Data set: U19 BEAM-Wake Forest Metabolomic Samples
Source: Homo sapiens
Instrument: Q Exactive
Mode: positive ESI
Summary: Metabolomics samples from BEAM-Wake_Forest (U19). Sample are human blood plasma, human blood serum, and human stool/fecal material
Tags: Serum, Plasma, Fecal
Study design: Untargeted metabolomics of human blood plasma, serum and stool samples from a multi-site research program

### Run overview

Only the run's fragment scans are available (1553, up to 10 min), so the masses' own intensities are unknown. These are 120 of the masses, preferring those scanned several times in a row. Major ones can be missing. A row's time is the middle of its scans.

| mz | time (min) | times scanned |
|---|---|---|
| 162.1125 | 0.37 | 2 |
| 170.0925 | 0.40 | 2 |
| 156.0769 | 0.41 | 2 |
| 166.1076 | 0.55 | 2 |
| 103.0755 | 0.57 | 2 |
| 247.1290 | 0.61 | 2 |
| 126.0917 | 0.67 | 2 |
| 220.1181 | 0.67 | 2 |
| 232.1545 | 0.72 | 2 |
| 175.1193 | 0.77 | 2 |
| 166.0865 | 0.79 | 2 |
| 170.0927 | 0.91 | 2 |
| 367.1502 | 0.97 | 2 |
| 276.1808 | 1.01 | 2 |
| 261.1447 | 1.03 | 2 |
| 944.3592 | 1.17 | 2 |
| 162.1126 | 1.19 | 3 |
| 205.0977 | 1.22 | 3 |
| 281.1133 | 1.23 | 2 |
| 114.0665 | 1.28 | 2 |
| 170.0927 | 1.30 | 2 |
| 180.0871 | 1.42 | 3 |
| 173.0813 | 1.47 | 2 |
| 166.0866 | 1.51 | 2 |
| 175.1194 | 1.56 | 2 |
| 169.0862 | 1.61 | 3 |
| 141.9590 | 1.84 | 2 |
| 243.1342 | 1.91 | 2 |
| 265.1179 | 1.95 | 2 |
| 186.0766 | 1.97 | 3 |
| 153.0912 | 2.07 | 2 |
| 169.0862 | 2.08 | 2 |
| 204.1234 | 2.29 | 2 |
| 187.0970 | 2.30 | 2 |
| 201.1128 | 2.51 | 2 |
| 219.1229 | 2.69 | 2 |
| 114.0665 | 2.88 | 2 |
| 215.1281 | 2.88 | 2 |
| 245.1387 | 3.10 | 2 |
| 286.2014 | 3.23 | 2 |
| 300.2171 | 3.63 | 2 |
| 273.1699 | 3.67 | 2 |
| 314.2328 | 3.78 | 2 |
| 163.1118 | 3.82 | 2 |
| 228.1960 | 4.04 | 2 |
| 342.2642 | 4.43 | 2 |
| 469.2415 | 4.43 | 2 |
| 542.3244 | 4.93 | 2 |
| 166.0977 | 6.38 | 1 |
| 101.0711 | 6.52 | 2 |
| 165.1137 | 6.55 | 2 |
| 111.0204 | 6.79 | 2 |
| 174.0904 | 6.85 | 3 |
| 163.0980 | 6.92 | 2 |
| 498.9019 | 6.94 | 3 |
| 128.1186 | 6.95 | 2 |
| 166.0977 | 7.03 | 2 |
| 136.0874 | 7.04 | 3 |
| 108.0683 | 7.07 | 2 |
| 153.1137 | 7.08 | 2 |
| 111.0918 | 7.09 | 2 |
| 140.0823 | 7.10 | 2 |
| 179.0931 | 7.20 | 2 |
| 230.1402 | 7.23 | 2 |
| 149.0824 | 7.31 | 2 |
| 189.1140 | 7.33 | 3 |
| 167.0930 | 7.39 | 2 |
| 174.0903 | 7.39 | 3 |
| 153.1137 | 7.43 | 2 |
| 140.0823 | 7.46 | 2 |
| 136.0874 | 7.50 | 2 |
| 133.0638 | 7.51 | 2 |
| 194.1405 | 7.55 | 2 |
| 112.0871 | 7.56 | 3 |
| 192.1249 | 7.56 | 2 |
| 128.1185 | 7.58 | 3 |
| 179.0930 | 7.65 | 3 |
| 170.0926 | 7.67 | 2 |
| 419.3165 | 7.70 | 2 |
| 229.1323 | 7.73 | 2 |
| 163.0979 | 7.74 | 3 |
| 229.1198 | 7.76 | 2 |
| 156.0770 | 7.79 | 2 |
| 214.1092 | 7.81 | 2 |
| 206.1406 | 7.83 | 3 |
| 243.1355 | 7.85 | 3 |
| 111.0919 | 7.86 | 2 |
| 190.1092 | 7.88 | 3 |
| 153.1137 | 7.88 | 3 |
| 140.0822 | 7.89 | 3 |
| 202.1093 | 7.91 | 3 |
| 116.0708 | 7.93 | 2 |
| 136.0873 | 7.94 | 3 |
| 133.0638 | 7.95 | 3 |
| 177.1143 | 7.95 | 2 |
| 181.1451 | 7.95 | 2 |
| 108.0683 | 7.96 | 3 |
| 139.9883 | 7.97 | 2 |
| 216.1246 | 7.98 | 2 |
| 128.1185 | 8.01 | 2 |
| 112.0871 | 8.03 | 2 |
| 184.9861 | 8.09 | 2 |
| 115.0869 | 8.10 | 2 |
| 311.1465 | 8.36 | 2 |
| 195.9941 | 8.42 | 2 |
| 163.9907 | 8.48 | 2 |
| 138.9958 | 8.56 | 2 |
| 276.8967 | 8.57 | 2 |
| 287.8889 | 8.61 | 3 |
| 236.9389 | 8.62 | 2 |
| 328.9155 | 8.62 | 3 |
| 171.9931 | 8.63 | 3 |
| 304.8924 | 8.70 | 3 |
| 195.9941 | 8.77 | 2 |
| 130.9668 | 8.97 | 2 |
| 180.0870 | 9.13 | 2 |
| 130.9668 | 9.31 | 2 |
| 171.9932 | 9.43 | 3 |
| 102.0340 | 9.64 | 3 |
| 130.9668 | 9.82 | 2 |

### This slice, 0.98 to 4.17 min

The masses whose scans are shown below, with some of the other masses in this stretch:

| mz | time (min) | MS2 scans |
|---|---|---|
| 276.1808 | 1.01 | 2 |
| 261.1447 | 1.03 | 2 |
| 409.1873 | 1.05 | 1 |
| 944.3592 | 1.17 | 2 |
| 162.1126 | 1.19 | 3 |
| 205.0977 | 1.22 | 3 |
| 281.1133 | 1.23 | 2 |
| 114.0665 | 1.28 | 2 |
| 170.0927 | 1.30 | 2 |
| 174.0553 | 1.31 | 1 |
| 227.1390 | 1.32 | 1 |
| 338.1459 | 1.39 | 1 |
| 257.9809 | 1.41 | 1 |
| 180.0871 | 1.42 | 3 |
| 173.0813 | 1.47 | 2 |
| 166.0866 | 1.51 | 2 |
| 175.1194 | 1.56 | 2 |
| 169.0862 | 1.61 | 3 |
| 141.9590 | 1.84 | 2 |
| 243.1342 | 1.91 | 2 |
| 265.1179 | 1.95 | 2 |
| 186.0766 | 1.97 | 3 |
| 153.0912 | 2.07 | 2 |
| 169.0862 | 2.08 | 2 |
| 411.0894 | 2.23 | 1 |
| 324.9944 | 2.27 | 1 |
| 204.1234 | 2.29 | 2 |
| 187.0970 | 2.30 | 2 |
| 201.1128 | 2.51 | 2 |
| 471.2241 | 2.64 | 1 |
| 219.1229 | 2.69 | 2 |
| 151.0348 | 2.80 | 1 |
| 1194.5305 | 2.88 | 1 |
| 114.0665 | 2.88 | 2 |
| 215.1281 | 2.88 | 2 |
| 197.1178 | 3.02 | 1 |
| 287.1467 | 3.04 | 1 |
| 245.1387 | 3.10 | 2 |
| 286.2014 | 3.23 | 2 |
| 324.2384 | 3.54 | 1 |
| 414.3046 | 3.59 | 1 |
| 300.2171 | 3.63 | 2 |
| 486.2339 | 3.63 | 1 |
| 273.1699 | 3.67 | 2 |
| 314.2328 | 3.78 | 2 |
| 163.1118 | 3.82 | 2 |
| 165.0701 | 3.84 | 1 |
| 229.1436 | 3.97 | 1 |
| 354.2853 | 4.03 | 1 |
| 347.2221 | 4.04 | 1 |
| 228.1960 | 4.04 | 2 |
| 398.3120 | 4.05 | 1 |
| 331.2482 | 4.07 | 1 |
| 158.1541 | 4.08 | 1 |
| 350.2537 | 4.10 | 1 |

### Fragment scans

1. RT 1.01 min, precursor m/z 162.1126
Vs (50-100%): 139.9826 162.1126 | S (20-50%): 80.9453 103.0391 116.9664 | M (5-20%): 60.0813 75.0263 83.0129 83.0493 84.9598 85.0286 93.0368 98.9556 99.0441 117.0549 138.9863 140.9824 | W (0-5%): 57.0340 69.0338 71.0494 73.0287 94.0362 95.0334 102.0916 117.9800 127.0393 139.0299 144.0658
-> Composition C7H16NO3+; not identified further. Much of the strong signal is not assigned to this ion.

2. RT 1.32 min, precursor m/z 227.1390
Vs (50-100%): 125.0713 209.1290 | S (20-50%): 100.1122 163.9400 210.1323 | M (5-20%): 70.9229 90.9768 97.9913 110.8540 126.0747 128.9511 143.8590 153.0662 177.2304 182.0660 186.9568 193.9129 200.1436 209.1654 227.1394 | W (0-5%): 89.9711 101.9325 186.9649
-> Ion formula probably C11H19N2O3+. Another ion of the same compound would help confirm this. Estimated probability 0.56.
Peak assignments: 100.1122 C6H14N+ (loss of C5H5NO3); 125.0713 C6H9N2O+ (loss of C5H10O2); 153.0662 C7H9N2O2+ (loss of C4H10O); 209.1290 C11H17N2O2+ (loss of H2O); 227.1394 C11H19N2O3+ (precursor)

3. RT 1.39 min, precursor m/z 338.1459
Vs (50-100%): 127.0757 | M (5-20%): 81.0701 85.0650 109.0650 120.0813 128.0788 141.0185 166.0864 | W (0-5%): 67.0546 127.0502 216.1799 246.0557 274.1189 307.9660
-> Likely formula C13H20O9 ([M+NH4]+, ion C13H24NO9+). Estimated probability 0.85.
Peak assignments: 81.0701 C6H9+; 85.0650 C5H9O+; 109.0650 C7H9O+; 127.0757 C7H11O2+; 141.0185 C6H5O4+; 166.0864 C9H12NO2+

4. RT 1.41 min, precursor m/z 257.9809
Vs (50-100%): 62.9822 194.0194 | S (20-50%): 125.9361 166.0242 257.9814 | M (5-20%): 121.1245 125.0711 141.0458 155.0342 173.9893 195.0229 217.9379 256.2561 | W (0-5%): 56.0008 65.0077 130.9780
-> No confident formula. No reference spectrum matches.

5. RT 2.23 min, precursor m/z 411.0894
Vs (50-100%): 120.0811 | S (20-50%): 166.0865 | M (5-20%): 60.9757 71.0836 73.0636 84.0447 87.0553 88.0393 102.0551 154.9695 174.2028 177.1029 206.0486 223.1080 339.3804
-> Small ions: 166.0865 C9H12NO2+, 120.0811 C8H10N+, 102.0551 C4H8NO2+, 88.0393 C3H6NO2+, 87.0553 C3H7N2O+, 84.0447 C4H6NO+. Possible markers: 120.0811 (phenylalanine immonium). Ranked ion formulas (unconfirmed): C14H23N2O8S2+ 0.37. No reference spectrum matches.

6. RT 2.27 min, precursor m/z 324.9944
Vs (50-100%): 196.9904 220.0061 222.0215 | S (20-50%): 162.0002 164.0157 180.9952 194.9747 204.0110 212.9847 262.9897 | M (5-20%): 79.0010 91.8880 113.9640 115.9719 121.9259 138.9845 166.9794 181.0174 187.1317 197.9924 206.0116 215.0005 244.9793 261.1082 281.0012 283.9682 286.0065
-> Probably not a sample metabolite as such: iron adduct ion, FeC11H13N2O4S+. Estimated probability 0.68.

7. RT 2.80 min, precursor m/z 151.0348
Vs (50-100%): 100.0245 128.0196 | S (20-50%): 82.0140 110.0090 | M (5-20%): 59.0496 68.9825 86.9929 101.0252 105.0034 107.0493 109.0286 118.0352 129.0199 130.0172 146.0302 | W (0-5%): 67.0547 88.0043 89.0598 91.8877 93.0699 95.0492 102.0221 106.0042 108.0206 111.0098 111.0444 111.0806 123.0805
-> Probably not a sample metabolite as such: magnesium adduct ion, MgC5H7N2O2+. Estimated probability 0.79.

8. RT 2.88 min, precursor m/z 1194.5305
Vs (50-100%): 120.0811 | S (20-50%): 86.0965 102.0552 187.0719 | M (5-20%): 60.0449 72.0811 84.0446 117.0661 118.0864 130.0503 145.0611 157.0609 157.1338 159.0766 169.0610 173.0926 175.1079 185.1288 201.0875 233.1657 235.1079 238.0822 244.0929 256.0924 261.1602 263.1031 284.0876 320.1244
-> Small ions: 173.0926 C7H13N2O3+, 169.0610 C7H9N2O3+, 159.0766 C6H11N2O3+, 157.1338 C8H17N2O+, 157.0609 C6H9N2O3+, 145.0611 C5H9N2O3+, 130.0503 C5H8NO3+, 120.0811 C8H10N+, 118.0864 C5H12NO2+, 117.0661 C4H9N2O2+, 102.0552 C4H8NO2+, 86.0965 C5H12N+, 84.0446 C4H6NO+, 72.0811 C4H10N+, 60.0449 C2H6NO+. Possible markers: 120.0811 (phenylalanine immonium), 86.0965 (leucine or isoleucine immonium). No confident formula. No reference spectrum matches.

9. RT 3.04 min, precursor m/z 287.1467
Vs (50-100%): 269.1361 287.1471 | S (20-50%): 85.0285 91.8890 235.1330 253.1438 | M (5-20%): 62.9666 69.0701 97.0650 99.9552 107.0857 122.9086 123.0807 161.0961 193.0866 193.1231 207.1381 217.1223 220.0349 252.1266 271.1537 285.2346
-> Ion formula probably C12H24NaO6+. This spectrum alone may not be enough to confirm it.

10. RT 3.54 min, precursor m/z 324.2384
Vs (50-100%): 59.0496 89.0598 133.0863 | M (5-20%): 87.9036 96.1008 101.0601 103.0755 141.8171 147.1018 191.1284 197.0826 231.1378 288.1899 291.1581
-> Likely formula C15H30O6 ([M+NH4]+, ion C15H34NO6+). Estimated probability 0.85.
Peak assignments: 59.0496 C3H7O+; 89.0598 C4H9O2+; 101.0601 C5H9O2+; 103.0755 C5H11O2+; 133.0863 C6H13O3+ (loss of C9H21NO3); 147.1018 C7H15O3+ (loss of C8H19NO3); 191.1284 C9H19O4+ (loss of C6H15NO2)

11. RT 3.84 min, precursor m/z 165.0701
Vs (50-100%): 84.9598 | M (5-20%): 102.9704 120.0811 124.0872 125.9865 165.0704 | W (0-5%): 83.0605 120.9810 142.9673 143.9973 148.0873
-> No confident formula. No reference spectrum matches.

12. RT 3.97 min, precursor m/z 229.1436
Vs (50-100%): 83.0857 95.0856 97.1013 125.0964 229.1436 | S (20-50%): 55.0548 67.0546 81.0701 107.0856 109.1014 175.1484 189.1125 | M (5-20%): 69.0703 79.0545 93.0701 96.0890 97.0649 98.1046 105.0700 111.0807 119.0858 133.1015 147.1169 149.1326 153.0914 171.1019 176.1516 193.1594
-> Composition C12H21O4+; not identified further. Estimated probability 0.98.
Peak assignments: 55.0548 C4H7+ (loss of C8H14O4); 67.0546 C5H7+ (loss of C7H14O4); 69.0703 C5H9+ (loss of C7H12O4); 79.0545 C6H7+ (loss of C6H14O4); 81.0701 C6H9+ (loss of C6H12O4); 83.0857 C6H11+ (loss of C6H10O4); 93.0701 C7H9+ (loss of C5H12O4); 95.0856 C7H11+ (loss of C5H10O4); 97.0649 C6H9O+ (loss of C6H12O3); 97.1013 C7H13+ (loss of C5H8O4); 105.0700 C8H9+; 107.0856 C8H11+ (loss of C4H10O4); 109.1014 C8H13+ (loss of C4H8O4); 111.0807 C7H11O+ (loss of C5H10O3); 119.0858 C9H11+; 125.0964 C8H13O+ (loss of C4H8O3); 133.1015 C10H13+; 147.1169 C11H15+; 149.1326 C11H17+ (loss of CH4O4); 153.0914 C9H13O2+ (loss of C3H8O2); 171.1019 C9H15O3+ (loss of C3H6O); 189.1125 C9H17O4+ (loss of C3H4); 229.1436 C12H21O4+ (precursor)

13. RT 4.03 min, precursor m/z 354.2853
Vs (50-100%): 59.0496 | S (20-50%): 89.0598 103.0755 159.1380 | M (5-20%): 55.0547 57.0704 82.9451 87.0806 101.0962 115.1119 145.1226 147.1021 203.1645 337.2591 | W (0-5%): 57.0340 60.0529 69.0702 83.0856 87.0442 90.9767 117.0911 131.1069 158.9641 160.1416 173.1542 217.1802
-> Likely formula C17H36O6 ([M+NH4]+, ion C17H40NO6+). Estimated probability 0.97. Likely class: Organooxygen compounds.
Peak assignments: 55.0547 C4H7+; 57.0704 C4H9+; 59.0496 C3H7O+; 87.0806 C5H11O+; 89.0598 C4H9O2+; 101.0962 C6H13O+; 103.0755 C5H11O2+; 115.1119 C7H15O+; 131.1069 C7H15O2+; 145.1226 C8H17O2+; 147.1021 C7H15O3+; 159.1380 C9H19O2+; 337.2591 C17H37O6+ (loss of NH3)

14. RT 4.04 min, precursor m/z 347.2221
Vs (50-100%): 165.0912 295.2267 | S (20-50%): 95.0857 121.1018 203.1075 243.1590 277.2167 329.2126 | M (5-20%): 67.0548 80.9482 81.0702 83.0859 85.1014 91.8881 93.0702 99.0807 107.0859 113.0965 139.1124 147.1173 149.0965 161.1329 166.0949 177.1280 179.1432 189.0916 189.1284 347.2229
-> Composition C21H31O4+; not identified further. Estimated probability 1.00.
Peak assignments: 67.0548 C5H7+; 81.0702 C6H9+; 83.0859 C6H11+; 85.1014 C6H13+; 93.0702 C7H9+; 95.0857 C7H11+; 99.0807 C6H11O+; 107.0859 C8H11+; 113.0965 C7H13O+; 121.1018 C9H13+; 139.1124 C9H15O+; 147.1173 C11H15+; 149.0965 C10H13O+ (loss of C11H18O3); 161.1329 C12H17+ (loss of C9H14O4); 165.0912 C10H13O2+ (loss of C11H18O2); 177.1280 C12H17O+ (loss of C9H14O3); 179.1432 C12H19O+ (loss of C9H12O3); 189.0916 C12H13O2+ (loss of C9H18O2); 189.1284 C13H17O+ (loss of C8H14O3); 203.1075 C13H15O2+ (loss of C8H16O2); 243.1590 C13H23O4+ (loss of C8H8); 277.2167 C18H29O2+ (loss of C3H2O2); 329.2126 C21H29O3+ (loss of H2O); 347.2229 C21H31O4+ (precursor)

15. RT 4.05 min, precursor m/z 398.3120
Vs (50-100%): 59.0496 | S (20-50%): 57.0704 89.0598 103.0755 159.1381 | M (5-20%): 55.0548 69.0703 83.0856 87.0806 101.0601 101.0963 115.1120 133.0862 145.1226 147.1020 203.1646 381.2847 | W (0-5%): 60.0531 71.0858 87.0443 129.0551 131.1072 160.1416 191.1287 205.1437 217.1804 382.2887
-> Likely formula C19H40O7 ([M+NH4]+, ion C19H44NO7+). Estimated probability 0.98. Likely class: Organooxygen compounds.
Candidates for C19H40O7 [M+NH4]+, with the chance of each: 0.11 CCCCOCCOCCOCCOCCOCCOCCOCCC; 0.89 something else
Peak assignments: 55.0548 C4H7+; 57.0704 C4H9+; 59.0496 C3H7O+; 69.0703 C5H9+; 83.0856 C6H11+; 87.0806 C5H11O+; 89.0598 C4H9O2+; 101.0601 C5H9O2+; 101.0963 C6H13O+; 103.0755 C5H11O2+; 115.1120 C7H15O+; 133.0862 C6H13O3+; 145.1226 C8H17O2+; 147.1020 C7H15O3+; 159.1381 C9H19O2+; 203.1646 C11H23O3+; 217.1804 C12H25O3+; 381.2847 C19H41O7+ (loss of NH3)

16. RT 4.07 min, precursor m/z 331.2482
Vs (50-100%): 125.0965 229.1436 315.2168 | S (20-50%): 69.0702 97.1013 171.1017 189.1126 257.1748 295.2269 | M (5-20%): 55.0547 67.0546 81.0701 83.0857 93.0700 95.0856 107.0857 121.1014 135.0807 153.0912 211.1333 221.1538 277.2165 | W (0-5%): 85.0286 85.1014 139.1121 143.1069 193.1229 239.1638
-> Likely formula C18H34O5 ([M+H]+, ion C18H35O5+). Estimated probability 0.94.
Peak assignments: 55.0547 C4H7+; 67.0546 C5H7+; 69.0702 C5H9+; 81.0701 C6H9+; 83.0857 C6H11+; 93.0700 C7H9+; 95.0856 C7H11+; 97.1013 C7H13+; 107.0857 C8H11+; 121.1014 C9H13+; 125.0965 C8H13O+; 135.0807 C9H11O+; 139.1121 C9H15O+ (loss of C9H20O4); 153.0912 C9H13O2+; 171.1017 C9H15O3+ (loss of C9H20O2); 189.1126 C9H17O4+ (loss of C9H18O); 229.1436 C12H21O4+ (loss of C6H14O); 257.1748 C14H25O4+ (loss of C4H10O); 277.2165 C18H29O2+ (loss of 3 H2O); 295.2269 C18H31O3+ (loss of 2 H2O); 315.2168 C17H31O5+ (loss of CH4)

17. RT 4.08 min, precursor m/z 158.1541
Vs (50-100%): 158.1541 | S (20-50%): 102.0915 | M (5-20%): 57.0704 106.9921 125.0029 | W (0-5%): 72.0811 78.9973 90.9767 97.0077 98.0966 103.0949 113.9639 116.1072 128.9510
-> Composition C9H20NO+; not identified further. Estimated probability 1.00.
Peak assignments: 57.0704 C4H9+ (loss of C5H11NO); 72.0811 C4H10N+ (loss of C5H10O); 102.0915 C5H12NO+ (loss of C4H8); 158.1541 C9H20NO+ (precursor)

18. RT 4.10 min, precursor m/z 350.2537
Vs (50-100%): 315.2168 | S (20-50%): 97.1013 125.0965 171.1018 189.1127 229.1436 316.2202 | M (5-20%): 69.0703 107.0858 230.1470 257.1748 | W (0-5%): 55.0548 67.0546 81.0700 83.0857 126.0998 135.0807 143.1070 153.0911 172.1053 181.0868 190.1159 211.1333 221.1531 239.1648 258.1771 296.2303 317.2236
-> Likely formula C17H32O6 ([M+NH4]+, ion C17H36NO6+). Estimated probability 0.99. Likely class: Fatty Acyls.
Peak assignments: 67.0546 C5H7+; 69.0703 C5H9+; 83.0857 C6H11+; 97.1013 C7H13+; 107.0858 C8H11+; 125.0965 C8H13O+; 171.1018 C9H15O3+; 189.1127 C9H17O4+ (loss of C8H19NO2); 239.1648 C14H23O3+; 257.1748 C14H25O4+; 315.2168 C17H31O5+ (loss of H2O + NH3)

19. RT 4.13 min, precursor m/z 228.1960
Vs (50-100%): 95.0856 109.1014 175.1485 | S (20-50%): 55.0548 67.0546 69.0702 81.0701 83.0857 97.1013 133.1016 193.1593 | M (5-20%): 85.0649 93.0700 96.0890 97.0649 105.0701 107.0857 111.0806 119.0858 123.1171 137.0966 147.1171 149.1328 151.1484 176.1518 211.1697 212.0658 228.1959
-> Composition C13H26NO2+; not identified further. Estimated probability 1.00. Likely class: Fatty Acyls.
Peak assignments: 55.0548 C4H7+ (loss of C9H19NO2); 67.0546 C5H7+ (loss of C8H19NO2); 69.0702 C5H9+ (loss of C8H17NO2); 81.0701 C6H9+ (loss of C7H17NO2); 83.0857 C6H11+ (loss of C7H15NO2); 85.0649 C5H9O+ (loss of C8H17NO); 93.0700 C7H9+; 95.0856 C7H11+ (loss of C6H15NO2); 97.0649 C6H9O+ (loss of C7H17NO); 97.1013 C7H13+ (loss of C6H13NO2); 105.0701 C8H9+; 107.0857 C8H11+; 109.1014 C8H13+ (loss of C5H13NO2); 111.0806 C7H11O+ (loss of C6H15NO); 119.0858 C9H11+; 123.1171 C9H15+ (loss of C4H11NO2); 133.1016 C10H13+; 147.1171 C11H15+; 149.1328 C11H17+; 151.1484 C11H19+ (loss of C2H7NO2); 175.1485 C13H19+ (loss of 2 H2O + NH3); 193.1593 C13H21O+ (loss of H2O + NH3); 211.1697 C13H23O2+ (loss of NH3); 228.1959 C13H26NO2+ (precursor)

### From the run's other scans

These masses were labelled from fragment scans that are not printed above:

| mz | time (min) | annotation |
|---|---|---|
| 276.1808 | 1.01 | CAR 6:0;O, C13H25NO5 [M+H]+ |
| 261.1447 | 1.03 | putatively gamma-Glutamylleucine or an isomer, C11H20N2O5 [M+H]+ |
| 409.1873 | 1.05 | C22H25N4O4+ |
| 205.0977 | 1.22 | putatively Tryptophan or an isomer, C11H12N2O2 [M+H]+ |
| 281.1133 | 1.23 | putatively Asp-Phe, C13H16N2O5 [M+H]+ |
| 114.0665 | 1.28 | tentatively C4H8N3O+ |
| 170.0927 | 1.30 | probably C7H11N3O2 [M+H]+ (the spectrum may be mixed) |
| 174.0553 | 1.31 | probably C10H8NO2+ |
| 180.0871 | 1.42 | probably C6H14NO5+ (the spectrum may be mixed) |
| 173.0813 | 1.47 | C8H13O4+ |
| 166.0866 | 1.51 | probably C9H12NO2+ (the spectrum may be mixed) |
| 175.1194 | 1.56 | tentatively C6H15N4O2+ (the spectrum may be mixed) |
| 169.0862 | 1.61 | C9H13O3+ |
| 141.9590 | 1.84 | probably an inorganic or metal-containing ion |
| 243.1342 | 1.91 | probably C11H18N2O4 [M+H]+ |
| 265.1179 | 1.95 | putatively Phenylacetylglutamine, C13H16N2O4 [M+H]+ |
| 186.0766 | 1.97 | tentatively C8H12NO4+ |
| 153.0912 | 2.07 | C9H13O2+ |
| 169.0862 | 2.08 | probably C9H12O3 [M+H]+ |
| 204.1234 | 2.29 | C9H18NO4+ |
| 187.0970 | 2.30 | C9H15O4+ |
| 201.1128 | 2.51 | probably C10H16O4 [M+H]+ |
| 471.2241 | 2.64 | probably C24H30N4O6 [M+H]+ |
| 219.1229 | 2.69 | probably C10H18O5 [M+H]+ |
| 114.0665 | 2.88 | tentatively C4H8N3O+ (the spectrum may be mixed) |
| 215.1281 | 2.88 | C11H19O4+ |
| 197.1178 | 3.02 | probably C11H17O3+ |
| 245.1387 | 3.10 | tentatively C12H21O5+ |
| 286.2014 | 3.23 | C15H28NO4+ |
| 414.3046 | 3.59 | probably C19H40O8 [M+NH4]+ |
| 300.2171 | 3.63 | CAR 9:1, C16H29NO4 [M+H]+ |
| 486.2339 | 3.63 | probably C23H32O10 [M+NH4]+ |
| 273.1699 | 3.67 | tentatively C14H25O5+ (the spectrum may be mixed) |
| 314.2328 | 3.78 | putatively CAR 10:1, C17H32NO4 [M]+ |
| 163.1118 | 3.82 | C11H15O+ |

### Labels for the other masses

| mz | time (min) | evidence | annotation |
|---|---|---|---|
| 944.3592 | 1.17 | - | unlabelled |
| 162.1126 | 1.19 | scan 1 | probably C7H16NO3+ (the spectrum may be mixed) |
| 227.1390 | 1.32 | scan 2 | tentatively C11H19N2O3+ |
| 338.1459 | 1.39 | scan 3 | probably C13H20O9 [M+NH4]+ |
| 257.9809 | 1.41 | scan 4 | unlabelled |
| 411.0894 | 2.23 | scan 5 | unlabelled |
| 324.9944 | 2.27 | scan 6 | probably an iron adduct ion |
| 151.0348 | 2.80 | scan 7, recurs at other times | probably a magnesium adduct ion (perhaps background, or a peak's tail) |
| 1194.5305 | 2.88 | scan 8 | unlabelled |
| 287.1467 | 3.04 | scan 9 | tentatively C12H24NaO6+ |
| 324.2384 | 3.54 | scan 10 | probably C15H30O6 [M+NH4]+ |
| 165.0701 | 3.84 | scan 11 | unlabelled |
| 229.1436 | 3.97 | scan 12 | C12H21O4+ |
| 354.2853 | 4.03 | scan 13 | probably C17H36O6 [M+NH4]+ |
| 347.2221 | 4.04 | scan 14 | C21H31O4+ |
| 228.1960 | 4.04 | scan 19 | C13H26NO2+ |
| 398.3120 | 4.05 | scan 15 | probably C19H40O7 [M+NH4]+ |
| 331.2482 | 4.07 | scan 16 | probably C18H34O5 [M+H]+ |
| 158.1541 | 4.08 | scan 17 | C9H20NO+ |
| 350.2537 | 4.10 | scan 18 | probably C17H32O6 [M+NH4]+ |